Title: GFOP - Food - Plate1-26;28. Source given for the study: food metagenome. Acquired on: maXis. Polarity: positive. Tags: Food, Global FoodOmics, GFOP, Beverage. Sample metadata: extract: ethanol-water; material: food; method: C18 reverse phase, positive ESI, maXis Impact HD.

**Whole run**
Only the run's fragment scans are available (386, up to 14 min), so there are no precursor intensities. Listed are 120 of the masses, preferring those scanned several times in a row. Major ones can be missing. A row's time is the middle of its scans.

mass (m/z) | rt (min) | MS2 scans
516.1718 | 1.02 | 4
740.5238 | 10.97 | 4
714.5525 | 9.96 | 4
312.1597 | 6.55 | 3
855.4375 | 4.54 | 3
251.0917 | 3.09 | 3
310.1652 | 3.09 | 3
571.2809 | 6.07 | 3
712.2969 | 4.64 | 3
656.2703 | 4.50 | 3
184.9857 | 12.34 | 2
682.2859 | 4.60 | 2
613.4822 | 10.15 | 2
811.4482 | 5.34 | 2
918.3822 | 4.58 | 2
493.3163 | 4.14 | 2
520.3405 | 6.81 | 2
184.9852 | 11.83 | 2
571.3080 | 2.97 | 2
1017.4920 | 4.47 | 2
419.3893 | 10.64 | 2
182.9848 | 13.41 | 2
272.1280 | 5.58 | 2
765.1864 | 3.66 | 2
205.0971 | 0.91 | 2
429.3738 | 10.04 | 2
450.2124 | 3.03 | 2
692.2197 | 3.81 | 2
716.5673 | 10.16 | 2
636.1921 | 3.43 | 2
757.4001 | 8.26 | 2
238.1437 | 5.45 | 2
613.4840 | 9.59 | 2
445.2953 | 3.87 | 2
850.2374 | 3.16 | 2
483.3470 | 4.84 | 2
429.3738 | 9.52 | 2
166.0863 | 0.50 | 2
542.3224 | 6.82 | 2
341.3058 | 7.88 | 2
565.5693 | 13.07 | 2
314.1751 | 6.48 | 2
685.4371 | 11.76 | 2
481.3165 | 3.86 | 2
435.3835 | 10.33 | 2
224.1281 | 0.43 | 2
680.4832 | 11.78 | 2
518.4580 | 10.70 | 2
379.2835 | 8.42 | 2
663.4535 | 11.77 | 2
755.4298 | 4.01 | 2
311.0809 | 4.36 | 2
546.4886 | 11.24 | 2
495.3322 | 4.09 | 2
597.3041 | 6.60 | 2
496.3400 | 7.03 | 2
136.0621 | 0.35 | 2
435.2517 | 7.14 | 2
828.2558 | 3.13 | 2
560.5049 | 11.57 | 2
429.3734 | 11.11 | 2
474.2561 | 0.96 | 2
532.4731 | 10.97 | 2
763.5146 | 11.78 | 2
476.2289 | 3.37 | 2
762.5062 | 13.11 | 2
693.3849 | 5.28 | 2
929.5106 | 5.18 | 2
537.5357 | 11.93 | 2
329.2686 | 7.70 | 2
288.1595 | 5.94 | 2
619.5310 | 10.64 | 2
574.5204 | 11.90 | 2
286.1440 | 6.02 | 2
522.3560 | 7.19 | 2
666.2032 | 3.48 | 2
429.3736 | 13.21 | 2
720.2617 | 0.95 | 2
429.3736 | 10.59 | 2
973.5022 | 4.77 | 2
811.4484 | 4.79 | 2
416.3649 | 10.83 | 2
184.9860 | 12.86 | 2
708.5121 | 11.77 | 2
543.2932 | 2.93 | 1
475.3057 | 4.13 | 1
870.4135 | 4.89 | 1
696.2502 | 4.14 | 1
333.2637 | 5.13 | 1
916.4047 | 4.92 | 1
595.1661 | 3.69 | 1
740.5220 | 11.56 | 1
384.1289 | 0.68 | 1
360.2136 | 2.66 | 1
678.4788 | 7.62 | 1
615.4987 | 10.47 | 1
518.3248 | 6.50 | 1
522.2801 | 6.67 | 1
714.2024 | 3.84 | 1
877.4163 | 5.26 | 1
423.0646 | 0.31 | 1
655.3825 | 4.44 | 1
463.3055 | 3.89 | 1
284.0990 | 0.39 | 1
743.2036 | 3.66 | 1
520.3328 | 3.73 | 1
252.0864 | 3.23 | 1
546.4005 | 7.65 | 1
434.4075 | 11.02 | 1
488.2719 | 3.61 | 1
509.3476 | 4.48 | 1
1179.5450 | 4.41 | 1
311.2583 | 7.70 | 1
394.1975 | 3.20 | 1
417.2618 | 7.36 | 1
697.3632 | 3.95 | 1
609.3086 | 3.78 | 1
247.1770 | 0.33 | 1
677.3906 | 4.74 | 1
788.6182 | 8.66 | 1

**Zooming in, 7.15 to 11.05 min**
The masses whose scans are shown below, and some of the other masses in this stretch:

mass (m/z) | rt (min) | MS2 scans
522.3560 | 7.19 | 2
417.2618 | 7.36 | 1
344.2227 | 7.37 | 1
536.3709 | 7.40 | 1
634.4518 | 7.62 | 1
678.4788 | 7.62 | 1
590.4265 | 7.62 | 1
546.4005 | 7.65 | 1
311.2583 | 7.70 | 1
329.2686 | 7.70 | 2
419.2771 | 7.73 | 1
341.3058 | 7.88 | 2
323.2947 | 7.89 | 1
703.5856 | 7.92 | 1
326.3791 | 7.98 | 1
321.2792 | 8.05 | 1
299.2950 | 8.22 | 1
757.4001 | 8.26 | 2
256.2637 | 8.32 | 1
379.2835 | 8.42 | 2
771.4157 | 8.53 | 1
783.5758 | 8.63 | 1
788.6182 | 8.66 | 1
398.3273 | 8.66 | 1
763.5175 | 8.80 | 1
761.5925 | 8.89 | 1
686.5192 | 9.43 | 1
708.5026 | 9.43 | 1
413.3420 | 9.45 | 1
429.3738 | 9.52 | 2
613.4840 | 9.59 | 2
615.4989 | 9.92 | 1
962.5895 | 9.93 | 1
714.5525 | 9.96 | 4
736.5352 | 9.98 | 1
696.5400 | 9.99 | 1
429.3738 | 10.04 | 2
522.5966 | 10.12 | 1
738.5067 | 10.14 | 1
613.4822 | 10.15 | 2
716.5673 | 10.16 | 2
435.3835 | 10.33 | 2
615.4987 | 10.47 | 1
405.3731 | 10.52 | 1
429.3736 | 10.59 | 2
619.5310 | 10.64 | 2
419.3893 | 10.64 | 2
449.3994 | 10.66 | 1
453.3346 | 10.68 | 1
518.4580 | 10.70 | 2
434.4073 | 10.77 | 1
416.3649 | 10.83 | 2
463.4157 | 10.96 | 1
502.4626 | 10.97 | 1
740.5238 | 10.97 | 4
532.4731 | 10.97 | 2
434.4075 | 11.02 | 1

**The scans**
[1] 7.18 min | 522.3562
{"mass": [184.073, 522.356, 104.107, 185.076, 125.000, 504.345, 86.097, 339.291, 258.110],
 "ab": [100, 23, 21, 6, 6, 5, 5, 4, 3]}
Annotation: lysophosphatidylcholine; LPC 18:1; C26H52NO7P; [M+H]+.

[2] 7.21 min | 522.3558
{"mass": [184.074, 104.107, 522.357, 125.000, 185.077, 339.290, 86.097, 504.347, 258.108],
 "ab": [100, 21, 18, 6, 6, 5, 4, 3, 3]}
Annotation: Assigned product ions: 339.290 C21H39O3+, 184.074 C5H15NO4P+, 125.000 C2H6O4P+, 104.107 C5H14NO+, 86.097 C5H12N+. Fragments are those of a lysophosphatidylcholine. Mass fits LPC 18:1, C26H52NO7P, as [M+H]+.

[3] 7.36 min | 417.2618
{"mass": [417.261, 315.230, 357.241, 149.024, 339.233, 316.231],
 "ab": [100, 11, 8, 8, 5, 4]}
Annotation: Ion formula C23H38NaO5+; adduct and structure open.
Chance of each structure for C23H38O5 [M+Na]+:
- C=C(CC(=O)C(C)CCCC1(CO)OC1CCC(C)=CCOC(C)=O)C(C)C 10%
- C=C(CC(O)C(C)=CCCC1(C)OC1CCC(C)=CCOC(C)=O)C(C)(C)O (in silico) 5%
- other 85%

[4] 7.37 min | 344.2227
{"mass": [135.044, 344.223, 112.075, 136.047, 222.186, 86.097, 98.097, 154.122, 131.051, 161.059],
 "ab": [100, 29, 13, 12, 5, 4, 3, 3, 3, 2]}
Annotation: [M+H]+, C21H29NO3, O=C(CCCCCCC=Cc1ccc2c(c1)OCO2)N1CCCCC1, Piperolein B [level 2]

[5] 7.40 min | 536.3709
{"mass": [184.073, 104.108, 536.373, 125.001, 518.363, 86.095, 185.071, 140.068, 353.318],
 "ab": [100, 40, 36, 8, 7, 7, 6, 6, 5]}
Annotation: LPC 19:1, C27H54NO7P, [M+H]+; lysophosphatidylcholine by its class-specific fragments.

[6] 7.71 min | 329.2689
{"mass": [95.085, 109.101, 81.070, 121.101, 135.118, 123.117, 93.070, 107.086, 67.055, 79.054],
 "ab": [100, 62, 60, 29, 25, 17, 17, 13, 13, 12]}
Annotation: Tentatively Avocadene 1-acetate, C=CCCCCCCCCCCCC(O)CC(O)COC(C)=O or a related isomer (C19H36O4, [M+H]+).

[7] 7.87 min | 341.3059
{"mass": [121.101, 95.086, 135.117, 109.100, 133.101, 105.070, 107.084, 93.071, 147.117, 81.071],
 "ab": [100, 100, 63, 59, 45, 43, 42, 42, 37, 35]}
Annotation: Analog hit: heptadeca-6,16-diene-1,2,4-triol | C=CCCCCCCCCC=CCC(O)CC(O)CO | [M+H]+ | delta +56.0626 | +C4H8. That gives C21H40O3 ([M+H]+). The formula is firmer than the structure.

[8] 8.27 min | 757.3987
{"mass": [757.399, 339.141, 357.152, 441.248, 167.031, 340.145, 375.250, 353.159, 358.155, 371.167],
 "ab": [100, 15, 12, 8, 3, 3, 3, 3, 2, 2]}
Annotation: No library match. Tentative formulas, best first: C36H62NaO15+, score 0.14.

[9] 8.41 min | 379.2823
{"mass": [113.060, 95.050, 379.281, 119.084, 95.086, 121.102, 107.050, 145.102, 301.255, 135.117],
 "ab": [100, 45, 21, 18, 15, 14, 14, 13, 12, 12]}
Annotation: Assigned ions: 121.102 C9H13+, 113.060 C6H9O2+, 95.086 C7H11+, 95.050 C6H7O+. Ion formula probably C23H39O4+.
Chance of each structure for C23H38O4 [M+H]+:
- Persenone A, CCCCCC=CCC=CCCCCCC=CC(=O)CC(O)COC(C)=O 49%
- other 51%

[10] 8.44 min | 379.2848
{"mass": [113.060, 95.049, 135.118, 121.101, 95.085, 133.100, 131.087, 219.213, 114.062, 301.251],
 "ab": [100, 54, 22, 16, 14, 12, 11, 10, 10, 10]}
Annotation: Assigned ions: 135.118 C10H15+, 121.101 C9H13+, 113.060 C6H9O2+, 95.085 C7H11+, 95.049 C6H7O+. Ion formula probably C23H39O4+.
Chance of each structure for C23H38O4 [M+H]+:
- Persenone A, CCCCCC=CCC=CCCCCCC=CC(=O)CC(O)COC(C)=O 49%
- other 51%

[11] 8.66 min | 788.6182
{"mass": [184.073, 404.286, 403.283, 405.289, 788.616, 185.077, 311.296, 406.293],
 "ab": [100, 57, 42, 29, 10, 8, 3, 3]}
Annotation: PC 36:1, C44H86NO8P, [M+H]+; phosphatidylcholine by its class-specific fragments.

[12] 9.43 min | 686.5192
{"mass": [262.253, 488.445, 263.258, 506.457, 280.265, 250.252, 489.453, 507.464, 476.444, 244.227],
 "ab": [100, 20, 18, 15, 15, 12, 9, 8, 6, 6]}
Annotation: A weak lead: HexCer 32:2;O3, C38H71NO9, [M+H]+.

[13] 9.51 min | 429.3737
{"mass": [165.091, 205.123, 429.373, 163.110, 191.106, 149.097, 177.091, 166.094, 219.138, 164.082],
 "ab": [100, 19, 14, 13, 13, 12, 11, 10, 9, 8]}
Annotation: Assigned product ions: 219.138 C14H19O2+, 205.123 C13H17O2+, 191.106 C12H15O2+, 177.091 C11H13O2+, 165.091 C10H13O2+, 149.097 C10H13O+. Ion formula C29H49O2+; adduct and structure open.
Chance of each structure for C29H48O2 [M+H]+:
- Cc1c(C)c2c(c(C)c1O)CCC(C)(C=CCC(C)CCCC(C)CCCC(C)C)O2 26%
- other 74%

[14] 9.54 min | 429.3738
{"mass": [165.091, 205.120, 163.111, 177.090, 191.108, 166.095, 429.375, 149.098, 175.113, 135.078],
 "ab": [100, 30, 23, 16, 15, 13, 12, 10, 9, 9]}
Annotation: Ion formula C29H49O2+; adduct and structure open. A better scan would help confirm this.

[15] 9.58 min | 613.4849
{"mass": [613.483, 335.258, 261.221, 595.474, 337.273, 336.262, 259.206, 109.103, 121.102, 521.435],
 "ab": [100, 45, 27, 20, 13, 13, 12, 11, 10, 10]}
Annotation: Fragment formulas: 595.474 C39H63O4+, 335.258 C21H35O3+, 261.221 C18H29O+. C39H65O5+; most likely C39H64O5 as [M+H]+. No structure assigned.

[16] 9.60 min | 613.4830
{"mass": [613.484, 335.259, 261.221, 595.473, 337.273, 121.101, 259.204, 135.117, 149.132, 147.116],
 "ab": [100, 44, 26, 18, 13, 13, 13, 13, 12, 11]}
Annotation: Ion formula C39H65O5+; adduct and structure open. Likely class: Glycerolipids.

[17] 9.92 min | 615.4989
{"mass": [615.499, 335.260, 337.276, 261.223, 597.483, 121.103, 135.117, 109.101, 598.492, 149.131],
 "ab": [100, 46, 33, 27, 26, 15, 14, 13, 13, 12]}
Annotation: Ion formula C39H67O5+; adduct and structure open. A better scan would help confirm this.

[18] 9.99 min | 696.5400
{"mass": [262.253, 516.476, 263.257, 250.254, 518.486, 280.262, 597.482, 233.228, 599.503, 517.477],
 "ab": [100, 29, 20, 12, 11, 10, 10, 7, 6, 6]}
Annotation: C40H74NO8+; most likely C40H73NO8 as [M+H]+. No structure assigned.

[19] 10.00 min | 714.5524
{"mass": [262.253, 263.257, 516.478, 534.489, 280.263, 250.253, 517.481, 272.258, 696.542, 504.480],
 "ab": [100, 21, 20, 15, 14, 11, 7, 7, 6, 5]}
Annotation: A weak lead: HexCer 34:2;O3, C40H75NO9, [M+H]+.

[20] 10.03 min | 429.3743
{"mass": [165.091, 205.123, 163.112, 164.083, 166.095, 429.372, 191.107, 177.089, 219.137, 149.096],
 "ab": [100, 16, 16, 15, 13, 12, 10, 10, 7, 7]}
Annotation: C29H49O2+; most likely C29H48O2 as [M+H]+. No structure assigned.

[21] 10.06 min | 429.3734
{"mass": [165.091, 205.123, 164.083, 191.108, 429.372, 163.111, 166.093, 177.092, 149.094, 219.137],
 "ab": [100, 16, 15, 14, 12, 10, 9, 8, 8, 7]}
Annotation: Ion formula C29H49O2+; adduct and structure open. A better scan would help confirm this.

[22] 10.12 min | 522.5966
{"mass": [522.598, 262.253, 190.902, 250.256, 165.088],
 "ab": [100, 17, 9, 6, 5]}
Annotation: Ion formula C36H76N+; adduct and structure open.

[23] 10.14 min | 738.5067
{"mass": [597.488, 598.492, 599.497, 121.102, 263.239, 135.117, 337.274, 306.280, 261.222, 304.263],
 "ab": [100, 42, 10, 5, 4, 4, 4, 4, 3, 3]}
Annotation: PE 36:5, C41H72NO8P, [M+H]+; phosphatidylethanolamine by its class-specific fragments.

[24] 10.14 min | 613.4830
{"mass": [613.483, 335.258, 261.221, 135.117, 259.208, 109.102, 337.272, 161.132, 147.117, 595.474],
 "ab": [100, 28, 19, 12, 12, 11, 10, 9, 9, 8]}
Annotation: C39H65O5+; most likely C39H64O5 as [M+H]+. No structure assigned.

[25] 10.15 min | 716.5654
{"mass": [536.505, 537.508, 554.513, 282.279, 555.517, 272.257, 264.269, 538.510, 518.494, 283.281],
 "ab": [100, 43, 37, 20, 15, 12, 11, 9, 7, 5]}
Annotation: Assigned ions: 554.513 C34H68NO4+, 536.505 C34H66NO3+, 282.279 C18H36NO+. C40H78NO9+; most likely C40H77NO9 as [M+H]+. No structure assigned. Likely class: Sphingolipids.

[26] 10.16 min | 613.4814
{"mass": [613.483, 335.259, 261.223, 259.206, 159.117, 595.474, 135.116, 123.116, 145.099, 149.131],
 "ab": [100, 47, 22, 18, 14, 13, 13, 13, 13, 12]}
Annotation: C39H65O5+; most likely C39H64O5 as [M+H]+. No structure assigned.

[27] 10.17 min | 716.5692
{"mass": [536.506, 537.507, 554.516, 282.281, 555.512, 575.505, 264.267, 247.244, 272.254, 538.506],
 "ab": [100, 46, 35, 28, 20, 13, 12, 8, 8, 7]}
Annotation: C40H78NO9+; most likely C40H77NO9 as [M+H]+. No structure assigned. Likely class: Sphingolipids.

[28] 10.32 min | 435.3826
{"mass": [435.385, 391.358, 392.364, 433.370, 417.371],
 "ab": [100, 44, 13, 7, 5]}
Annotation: Ion formula probably C28H51O3+.

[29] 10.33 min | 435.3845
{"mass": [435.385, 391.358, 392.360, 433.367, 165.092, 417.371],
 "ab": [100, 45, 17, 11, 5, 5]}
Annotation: Peaks explained: 417.371 C28H49O2+, 391.358 C26H47O2+, 165.092 C10H13O2+. Ion formula probably C28H51O3+.

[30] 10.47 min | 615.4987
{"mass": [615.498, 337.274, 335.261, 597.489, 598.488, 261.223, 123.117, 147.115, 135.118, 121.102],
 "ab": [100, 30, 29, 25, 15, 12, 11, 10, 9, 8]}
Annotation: Ion formula C39H67O5+; adduct and structure open. A better scan would help confirm this.

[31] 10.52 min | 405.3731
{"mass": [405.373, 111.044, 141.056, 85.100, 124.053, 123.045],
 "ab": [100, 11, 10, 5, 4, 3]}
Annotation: Assigned ions: 123.045 C7H7O2+, 111.044 C6H7O2+. Tentatively 5-henicosylbenzene-1,3-diol, CCCCCCCCCCCCCCCCCCCCCc1cc(O)cc(O)c1 or a related isomer (C27H48O2, [M+H]+).

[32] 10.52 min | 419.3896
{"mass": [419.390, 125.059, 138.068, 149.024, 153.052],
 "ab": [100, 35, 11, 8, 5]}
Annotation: C28H51O2+; most likely C28H50O2 as [M+H]+. No structure assigned. A better scan would help confirm this.
Chance of each structure for C28H50O2 [M+H]+:
- CCCCCCCCCCCCCCCCCCCCCc1cc(O)cc(OC)c1 15%
- 5-henicosyl-2-methylbenzene-1,3-diol, CCCCCCCCCCCCCCCCCCCCCc1cc(O)c(C)c(O)c1 14%
- other 71%

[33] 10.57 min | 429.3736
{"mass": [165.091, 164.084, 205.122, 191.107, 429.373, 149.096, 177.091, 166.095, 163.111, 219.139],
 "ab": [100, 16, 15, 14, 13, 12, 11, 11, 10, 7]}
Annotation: C29H49O2+; most likely C29H48O2 as [M+H]+. No structure assigned.

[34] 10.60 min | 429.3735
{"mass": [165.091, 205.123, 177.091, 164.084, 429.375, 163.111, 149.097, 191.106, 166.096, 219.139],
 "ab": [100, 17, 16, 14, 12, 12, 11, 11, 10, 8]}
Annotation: C29H49O2+; most likely C29H48O2 as [M+H]+. No structure assigned.

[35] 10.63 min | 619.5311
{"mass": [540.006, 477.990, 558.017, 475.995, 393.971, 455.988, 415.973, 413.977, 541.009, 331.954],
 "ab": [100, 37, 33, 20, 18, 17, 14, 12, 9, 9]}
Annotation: Ion formula C39H71O5+; adduct and structure open. Much of the strong signal is not assigned to this ion.

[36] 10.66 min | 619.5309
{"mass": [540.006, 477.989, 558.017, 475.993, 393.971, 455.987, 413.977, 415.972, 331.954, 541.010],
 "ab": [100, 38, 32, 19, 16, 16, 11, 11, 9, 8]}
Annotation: Ion formula C39H71O5+; adduct and structure open. Much of the strong signal is not assigned to this ion.

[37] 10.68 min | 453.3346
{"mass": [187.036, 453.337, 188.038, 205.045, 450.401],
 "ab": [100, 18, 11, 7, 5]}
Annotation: Ion formula probably C28H46NaO3+.
Chance of each structure for C28H46O3 [M+Na]+:
- Cc1c(O)cc2c(c1C=O)OC(C)(CCCC(C)CCCC(C)CCCC(C)C)CC2 11%
- Cc1cc(O)c(C=O)c2c1OC(C)(CCCC(C)CCCC(C)CCCC(C)C)CC2 10%
- CC(=O)c1c(O)ccc2c1OC(C)(CCCC(C)CCCC(C)CCCC(C)C)CC2 6%
- CC(=O)c1cc2c(cc1O)OC(C)(CCCC(C)CCCC(C)CCCC(C)C)CC2 4%
- other 69%

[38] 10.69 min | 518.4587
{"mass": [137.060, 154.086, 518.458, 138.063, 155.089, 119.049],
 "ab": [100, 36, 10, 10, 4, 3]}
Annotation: Peaks explained: 154.086 C8H12NO2+, 137.060 C8H9O2+, 119.049 C8H7O+. C33H59NO3, [M+H]+, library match (level 2). SMILES CCCCCCCCCCCCCCCCCCCCCCCCC(=O)NCCc1ccc(O)c(O)c1 The spectrum does not place double bonds or branches.

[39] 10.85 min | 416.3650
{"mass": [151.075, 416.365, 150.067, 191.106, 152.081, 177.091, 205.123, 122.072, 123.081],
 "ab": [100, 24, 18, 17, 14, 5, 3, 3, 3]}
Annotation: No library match. Tentative formulas, best first: C24H51NO2P+, score 0.11.

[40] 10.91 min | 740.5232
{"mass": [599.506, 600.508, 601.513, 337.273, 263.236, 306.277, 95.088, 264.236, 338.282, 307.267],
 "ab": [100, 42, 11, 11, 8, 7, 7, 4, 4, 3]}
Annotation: Level 3: PE 36:4 | C41H74NO8P | [M+H]+.

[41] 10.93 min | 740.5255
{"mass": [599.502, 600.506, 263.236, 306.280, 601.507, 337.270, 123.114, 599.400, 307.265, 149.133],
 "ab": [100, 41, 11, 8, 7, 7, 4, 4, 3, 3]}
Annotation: [M+H]+ of PE 36:4, C41H74NO8P (rule-based lipid annotation).

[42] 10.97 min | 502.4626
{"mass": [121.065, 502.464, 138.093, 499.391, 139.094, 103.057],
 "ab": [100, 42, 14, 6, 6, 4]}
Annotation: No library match. Tentative formulas, best first: C33H60NO2+, score 0.64. If right, neutral C33H59NO2, [M+H]+.

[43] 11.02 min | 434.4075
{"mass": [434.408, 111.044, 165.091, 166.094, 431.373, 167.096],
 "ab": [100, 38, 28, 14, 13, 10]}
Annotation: Tentatively 5-Tricosyl-1,3-benzenediol, CCCCCCCCCCCCCCCCCCCCCCCc1cc(O)cc(O)c1 or a related isomer (C29H52O2, [M+H]+). The selected precursor is its M+1 isotope peak.

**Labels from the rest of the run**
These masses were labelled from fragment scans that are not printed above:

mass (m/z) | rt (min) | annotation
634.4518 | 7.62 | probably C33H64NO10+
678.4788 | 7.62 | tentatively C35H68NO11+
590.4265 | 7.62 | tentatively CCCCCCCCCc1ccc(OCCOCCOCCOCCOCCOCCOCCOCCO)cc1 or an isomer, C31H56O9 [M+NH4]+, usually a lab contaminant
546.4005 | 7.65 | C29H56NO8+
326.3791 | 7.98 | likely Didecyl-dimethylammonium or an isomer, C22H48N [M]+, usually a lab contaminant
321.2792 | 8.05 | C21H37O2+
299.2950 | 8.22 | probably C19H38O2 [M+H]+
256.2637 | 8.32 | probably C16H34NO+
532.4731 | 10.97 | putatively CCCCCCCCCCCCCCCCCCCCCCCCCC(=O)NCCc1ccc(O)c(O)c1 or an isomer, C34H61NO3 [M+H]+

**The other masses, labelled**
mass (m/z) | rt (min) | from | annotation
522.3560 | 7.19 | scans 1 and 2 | LPC 18:1, C26H52NO7P [M+H]+
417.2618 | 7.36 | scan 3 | C23H38NaO5+
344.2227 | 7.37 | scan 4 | putatively Piperolein B, C21H29NO3 [M+H]+
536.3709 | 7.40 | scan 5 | LPC 19:1, C27H54NO7P [M+H]+
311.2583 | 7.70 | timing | probably [M+H-H2O]+ of the molecule that gives 329.2686 (tentatively Avocadene 1-acetate or an isomer)
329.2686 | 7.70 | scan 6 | tentatively Avocadene 1-acetate or an isomer, C19H36O4 [M+H]+
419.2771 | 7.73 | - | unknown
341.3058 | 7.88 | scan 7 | probably C21H40O3 [M+H]+
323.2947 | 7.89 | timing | probably [M+H-H2O]+ of the molecule that gives 341.3058 (C21H40O3)
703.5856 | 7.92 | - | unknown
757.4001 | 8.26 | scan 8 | unknown
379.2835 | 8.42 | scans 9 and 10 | tentatively C23H39O4+
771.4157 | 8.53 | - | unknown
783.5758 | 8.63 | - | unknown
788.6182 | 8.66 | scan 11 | PC 36:1, C44H86NO8P [M+H]+
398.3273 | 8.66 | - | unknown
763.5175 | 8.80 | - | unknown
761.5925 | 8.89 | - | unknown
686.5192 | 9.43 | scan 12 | tentatively HexCer 32:2;O3, C38H71NO9 [M+H]+
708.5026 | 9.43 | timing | probably [M+Na]+ of the molecule that gives 686.5192 (tentatively HexCer 32:2;O3)
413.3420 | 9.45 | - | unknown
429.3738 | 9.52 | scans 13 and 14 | C29H49O2+
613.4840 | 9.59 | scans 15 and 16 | probably C39H64O5 [M+H]+
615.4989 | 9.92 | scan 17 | probably C39H67O5+
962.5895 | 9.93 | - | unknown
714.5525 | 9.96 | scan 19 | tentatively HexCer 34:2;O3, C40H75NO9 [M+H]+
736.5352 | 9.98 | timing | probably [M+Na]+ of the molecule that gives 714.5525 (tentatively HexCer 34:2;O3)
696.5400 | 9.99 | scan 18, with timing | probably [M+H-H2O]+ of the molecule that gives 714.5525 (tentatively HexCer 34:2;O3)
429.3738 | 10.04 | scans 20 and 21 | probably C29H48O2 [M+H]+
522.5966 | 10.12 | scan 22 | probably C36H76N+
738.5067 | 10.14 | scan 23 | PE 36:5, C41H72NO8P [M+H]+
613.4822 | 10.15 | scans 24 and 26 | probably C39H64O5 [M+H]+
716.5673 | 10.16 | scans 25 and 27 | probably C40H77NO9 [M+H]+
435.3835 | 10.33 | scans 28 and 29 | tentatively C28H51O3+
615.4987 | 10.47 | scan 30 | probably C39H67O5+
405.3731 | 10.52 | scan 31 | tentatively 5-henicosylbenzene-1,3-diol or an isomer, C27H48O2 [M+H]+
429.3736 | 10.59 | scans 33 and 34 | probably C29H48O2 [M+H]+
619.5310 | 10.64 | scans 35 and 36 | probably C39H71O5+ (the spectrum may be mixed)
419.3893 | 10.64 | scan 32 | probably C28H50O2 [M+H]+
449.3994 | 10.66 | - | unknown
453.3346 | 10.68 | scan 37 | tentatively C28H46NaO3+
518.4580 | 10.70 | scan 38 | putatively CCCCCCCCCCCCCCCCCCCCCCCCC(=O)NCCc1ccc(O)c(O)c1 or an isomer, C33H59NO3 [M+H]+
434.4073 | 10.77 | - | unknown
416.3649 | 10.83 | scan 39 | unknown
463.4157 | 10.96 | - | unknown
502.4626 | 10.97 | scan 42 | unknown
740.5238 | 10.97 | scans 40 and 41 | PE 36:4, C41H74NO8P [M+H]+
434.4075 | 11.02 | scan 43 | perhaps an isotope peak of C29H53O2+

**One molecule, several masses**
- At 7.70 min, 2 masses probably come from one molecule, tentatively Avocadene 1-acetate or an isomer (C19H36O4): 329.2686 [M+H]+ and 311.2583 [M+H-H2O]+.
- At 7.88 min, 2 masses probably come from one molecule, C21H40O3: 341.3058 [M+H]+ and 323.2947 [M+H-H2O]+.
- At 9.43 min, 2 masses probably come from one molecule, tentatively HexCer 32:2;O3 (C38H71NO9): 686.5192 [M+H]+ and 708.5026 [M+Na]+.
- At 9.96 min, 3 masses probably come from one molecule, tentatively HexCer 34:2;O3 (C40H75NO9): 714.5525 [M+H]+, 736.5352 [M+Na]+ and 696.5400 [M+H-H2O]+.